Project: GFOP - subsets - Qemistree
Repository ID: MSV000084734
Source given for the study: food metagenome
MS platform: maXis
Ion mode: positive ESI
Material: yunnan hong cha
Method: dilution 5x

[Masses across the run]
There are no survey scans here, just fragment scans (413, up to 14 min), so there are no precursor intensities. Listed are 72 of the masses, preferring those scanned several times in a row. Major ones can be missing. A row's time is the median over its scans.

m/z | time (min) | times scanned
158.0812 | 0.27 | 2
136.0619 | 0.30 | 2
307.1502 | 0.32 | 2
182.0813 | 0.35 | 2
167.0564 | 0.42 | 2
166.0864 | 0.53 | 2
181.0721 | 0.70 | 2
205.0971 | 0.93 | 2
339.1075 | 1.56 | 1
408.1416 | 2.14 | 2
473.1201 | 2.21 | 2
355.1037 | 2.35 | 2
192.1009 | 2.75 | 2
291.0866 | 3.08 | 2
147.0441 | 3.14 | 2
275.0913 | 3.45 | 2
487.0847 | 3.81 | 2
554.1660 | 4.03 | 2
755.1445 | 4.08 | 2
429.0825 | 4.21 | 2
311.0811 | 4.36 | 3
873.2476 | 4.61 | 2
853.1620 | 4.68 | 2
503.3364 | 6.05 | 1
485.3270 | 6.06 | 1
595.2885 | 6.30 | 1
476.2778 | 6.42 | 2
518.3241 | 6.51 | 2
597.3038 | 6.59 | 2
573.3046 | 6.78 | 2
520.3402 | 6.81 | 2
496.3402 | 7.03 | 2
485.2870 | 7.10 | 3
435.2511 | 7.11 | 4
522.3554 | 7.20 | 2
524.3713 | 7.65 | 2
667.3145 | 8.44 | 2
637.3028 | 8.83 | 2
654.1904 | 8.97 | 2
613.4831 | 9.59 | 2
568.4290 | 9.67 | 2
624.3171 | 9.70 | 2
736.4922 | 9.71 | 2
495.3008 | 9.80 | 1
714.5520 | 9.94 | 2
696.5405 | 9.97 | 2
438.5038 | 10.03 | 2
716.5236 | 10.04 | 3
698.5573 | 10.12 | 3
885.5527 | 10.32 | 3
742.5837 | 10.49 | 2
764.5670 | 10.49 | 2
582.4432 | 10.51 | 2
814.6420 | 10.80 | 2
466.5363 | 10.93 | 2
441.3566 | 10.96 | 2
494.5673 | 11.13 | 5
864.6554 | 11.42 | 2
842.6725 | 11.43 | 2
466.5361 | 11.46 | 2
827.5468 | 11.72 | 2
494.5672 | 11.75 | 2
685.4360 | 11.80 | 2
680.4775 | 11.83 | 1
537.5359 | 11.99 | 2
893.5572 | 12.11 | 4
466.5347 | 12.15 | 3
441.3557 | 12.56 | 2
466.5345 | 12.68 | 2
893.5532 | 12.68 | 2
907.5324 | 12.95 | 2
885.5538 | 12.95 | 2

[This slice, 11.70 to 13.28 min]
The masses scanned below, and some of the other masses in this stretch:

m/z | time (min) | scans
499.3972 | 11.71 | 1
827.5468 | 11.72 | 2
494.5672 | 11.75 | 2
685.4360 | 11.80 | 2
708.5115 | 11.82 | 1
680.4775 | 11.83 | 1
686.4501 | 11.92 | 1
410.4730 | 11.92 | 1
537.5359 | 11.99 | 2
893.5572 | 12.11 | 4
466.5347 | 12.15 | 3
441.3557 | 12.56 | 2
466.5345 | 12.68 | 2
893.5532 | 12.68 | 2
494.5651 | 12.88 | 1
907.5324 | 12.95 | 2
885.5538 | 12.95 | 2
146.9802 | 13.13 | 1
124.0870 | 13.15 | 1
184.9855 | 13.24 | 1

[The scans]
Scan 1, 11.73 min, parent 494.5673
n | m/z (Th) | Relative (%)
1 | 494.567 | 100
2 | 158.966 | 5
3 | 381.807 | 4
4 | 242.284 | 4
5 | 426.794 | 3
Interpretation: Tentative composition C34H72N+. This scan alone may not settle the call.

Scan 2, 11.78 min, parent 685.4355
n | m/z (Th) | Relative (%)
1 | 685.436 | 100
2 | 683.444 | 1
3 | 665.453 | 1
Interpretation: Tentative composition C42H63NaO4P+. Another ion of the same compound would help confirm this.

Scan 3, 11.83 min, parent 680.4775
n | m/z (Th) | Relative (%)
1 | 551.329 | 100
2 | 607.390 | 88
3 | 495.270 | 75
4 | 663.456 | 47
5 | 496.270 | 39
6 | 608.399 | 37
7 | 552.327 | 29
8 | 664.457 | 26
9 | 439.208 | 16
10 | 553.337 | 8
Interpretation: Likely Tris(2,4-di-tert-butylphenyl)phosphate, CC(C)(C)c1ccc(OP(=O)(Oc2ccc(C(C)(C)C)cc2C(C)(C)C)Oc2ccc(C(C)(C)C)cc2C(C)(C)C)c(C(C)(C)C)c1 (C42H63O4P, [M+NH4]+).
Assigned peaks:
- 663.456 C42H64O4P+ (NH3 lost)
- 608.399 C38H57O4P+•
- 607.390 C38H56O4P+ (C4H11N lost)
- 551.329 C34H48O4P+
Possible structures for C42H63O4P [M+NH4]+ (probability):
- Tris(2,4-di-tert-butylphenyl)phosphate, CC(C)(C)c1ccc(OP(=O)(Oc2ccc(C(C)(C)C)cc2C(C)(C)C)Oc2ccc(C(C)(C)C)cc2C(C)(C)C)c(C(C)(C)C)c1, p=0.80
- not listed, p=0.20

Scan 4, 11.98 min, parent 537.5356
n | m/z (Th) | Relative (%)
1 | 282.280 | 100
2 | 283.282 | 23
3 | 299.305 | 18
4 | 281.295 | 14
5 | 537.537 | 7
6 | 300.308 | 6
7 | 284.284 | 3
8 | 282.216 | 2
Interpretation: Tentatively N-[2-(hexadecanoylamino)ethyl]hexadecanamide, CCCCCCCCCCCCCCCC(=O)NCCNC(=O)CCCCCCCCCCCCCCC or a related isomer (C34H68N2O2, [M+H]+).
Assigned peaks:
- 537.537 precursor
- 299.305 C18H39N2O+
- 282.280 C18H36NO+
- 281.295 C18H37N2+

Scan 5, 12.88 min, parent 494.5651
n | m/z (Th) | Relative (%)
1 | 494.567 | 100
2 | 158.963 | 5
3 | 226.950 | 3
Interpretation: Tentative composition C34H72N+. This scan alone may not settle the call.

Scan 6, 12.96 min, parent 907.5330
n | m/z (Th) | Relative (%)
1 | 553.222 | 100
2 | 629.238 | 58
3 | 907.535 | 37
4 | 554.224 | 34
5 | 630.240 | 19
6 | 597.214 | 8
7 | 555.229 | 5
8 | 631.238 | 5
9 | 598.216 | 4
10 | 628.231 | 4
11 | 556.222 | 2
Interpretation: Tentative composition C55H72N4NaO6+.
Possible structures for C55H72N4O6 [M+Na]+ (probability):
- Pheophytin-b, C=Cc1c(C)c2cc3nc(c4c5[nH]c(cc6nc(cc1[nH]2)C(C=O)=C6CC)c(C)c5C(=O)C4C(=O)OC)C(CCC(=O)OCC=C(C)CCCC(C)CCCC(C)CCCC(C)C)C3C, p=0.12
- not listed, p=0.88

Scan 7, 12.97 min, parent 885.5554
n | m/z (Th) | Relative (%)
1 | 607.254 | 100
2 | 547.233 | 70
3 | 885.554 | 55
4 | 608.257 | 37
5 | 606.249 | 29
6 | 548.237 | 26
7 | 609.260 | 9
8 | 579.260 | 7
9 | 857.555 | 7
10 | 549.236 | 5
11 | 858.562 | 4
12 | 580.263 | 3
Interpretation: C55H73N4O6+; most likely C55H72N4O6 as [M+H]+. No structure assigned.
Assigned peaks:
- 885.554 precursor
- 857.555 C54H73N4O5+ (CO lost)
- 607.254 C35H35N4O6+
- 606.249 C35H34N4O6+•
- 579.260 C34H35N4O5+
- 547.233 C33H31N4O4+

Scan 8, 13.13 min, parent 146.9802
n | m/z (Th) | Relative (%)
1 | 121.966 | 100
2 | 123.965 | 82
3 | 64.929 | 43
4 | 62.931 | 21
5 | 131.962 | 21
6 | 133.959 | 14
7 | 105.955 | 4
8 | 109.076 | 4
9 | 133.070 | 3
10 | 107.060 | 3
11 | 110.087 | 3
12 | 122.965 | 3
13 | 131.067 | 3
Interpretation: Reads as inorganic or metal-containing ion.

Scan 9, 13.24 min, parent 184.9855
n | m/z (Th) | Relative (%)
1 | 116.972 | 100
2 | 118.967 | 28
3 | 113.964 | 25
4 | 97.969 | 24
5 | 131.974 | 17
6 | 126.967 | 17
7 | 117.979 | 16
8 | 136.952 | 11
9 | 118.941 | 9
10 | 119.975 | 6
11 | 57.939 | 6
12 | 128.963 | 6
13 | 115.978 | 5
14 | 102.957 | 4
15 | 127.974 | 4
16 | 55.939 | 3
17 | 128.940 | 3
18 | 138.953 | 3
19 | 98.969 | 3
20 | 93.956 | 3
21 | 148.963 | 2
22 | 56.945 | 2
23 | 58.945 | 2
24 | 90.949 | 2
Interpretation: Reads as inorganic or metal-containing ion.

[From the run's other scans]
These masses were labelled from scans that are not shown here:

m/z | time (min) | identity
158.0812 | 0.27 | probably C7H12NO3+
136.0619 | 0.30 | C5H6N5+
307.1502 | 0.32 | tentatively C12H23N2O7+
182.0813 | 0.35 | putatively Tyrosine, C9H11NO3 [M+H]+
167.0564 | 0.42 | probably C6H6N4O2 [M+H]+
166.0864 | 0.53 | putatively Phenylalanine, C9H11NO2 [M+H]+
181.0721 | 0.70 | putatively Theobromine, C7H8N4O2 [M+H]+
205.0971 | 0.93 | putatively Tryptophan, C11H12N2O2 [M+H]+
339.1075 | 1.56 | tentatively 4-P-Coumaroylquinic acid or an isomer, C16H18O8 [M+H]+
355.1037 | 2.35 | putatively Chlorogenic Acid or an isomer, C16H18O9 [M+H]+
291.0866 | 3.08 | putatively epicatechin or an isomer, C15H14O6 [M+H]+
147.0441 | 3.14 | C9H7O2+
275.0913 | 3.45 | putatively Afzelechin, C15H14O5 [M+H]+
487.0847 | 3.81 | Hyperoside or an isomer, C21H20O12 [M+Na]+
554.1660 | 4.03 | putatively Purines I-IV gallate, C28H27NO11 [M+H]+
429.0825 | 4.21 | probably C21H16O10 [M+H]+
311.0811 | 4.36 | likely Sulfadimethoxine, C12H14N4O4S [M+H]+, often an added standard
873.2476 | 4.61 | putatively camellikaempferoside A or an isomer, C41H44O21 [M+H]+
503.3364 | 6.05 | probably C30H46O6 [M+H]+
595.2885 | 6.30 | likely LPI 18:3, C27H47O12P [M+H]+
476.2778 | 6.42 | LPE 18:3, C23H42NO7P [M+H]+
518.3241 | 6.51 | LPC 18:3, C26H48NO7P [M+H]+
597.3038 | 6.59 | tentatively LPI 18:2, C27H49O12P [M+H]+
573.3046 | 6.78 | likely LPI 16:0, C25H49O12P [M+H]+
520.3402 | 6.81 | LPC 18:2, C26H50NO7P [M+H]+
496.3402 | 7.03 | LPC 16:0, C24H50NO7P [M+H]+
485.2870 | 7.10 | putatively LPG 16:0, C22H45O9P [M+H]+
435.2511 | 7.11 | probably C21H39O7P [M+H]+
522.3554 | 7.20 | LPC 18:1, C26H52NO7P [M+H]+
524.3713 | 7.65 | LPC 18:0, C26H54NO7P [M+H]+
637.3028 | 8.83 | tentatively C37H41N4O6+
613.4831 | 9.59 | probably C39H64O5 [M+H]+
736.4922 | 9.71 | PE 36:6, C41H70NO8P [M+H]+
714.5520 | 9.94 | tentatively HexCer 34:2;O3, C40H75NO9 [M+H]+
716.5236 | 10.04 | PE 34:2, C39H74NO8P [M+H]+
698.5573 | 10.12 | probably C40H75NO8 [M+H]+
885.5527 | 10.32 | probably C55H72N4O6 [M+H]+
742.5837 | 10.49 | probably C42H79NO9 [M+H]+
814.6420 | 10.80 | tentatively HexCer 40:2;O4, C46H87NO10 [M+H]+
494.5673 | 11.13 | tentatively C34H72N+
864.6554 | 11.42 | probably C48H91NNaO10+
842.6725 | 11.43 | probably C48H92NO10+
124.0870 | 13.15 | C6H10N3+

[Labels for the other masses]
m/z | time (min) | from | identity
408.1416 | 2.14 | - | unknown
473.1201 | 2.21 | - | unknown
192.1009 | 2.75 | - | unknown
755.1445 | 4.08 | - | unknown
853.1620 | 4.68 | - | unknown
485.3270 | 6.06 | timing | probably [M+H-H2O]+ of the molecule that gives 503.3364 (C30H46O6)
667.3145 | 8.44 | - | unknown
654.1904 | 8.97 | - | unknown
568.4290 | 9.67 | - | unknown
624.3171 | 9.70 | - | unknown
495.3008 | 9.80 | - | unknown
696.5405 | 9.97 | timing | probably [M+H-H2O]+ of the molecule that gives 714.5520 (tentatively HexCer 34:2;O3)
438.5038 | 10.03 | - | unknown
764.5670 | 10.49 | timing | probably [M+Na]+ of the molecule that gives 742.5837 (C42H79NO9)
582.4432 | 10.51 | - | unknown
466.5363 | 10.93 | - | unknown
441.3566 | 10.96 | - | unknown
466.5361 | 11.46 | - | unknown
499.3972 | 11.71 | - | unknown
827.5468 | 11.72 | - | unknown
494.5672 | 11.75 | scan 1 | tentatively C34H72N+
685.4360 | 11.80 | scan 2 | tentatively C42H63NaO4P+
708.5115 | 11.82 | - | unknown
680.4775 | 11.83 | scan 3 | likely Tris(2,4-di-tert-butylphenyl)phosphate, C42H63O4P [M+NH4]+, usually a lab contaminant
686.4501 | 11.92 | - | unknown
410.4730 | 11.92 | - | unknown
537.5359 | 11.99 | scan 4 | tentatively N-[2-(hexadecanoylamino)ethyl]hexadecanamide or an isomer, C34H68N2O2 [M+H]+, usually a lab contaminant
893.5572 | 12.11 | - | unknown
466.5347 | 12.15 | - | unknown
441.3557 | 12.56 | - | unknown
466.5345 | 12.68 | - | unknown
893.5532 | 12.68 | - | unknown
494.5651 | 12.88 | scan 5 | tentatively C34H72N+
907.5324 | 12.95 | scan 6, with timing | probably [M+Na]+ of the molecule that gives 885.5538 (C55H72N4O6)
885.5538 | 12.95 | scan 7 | probably C55H72N4O6 [M+H]+
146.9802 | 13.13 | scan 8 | probably an inorganic or metal-containing ion
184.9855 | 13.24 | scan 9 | probably an inorganic or metal-containing ion

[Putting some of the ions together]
- At 6.05 min, 2 masses probably come from one molecule, C30H46O6: 503.3364 [M+H]+ and 485.3270 [M+H-H2O]+.
- At 9.94 min, 2 masses probably come from one molecule, tentatively HexCer 34:2;O3 (C40H75NO9): 714.5520 [M+H]+ and 696.5405 [M+H-H2O]+.
- At 10.49 min, 2 masses probably come from one molecule, C42H79NO9: 742.5837 [M+H]+ and 764.5670 [M+Na]+.
- At 12.95 min, 2 masses probably come from one molecule, C55H72N4O6: 885.5538 [M+H]+ and 907.5324 [M+Na]+.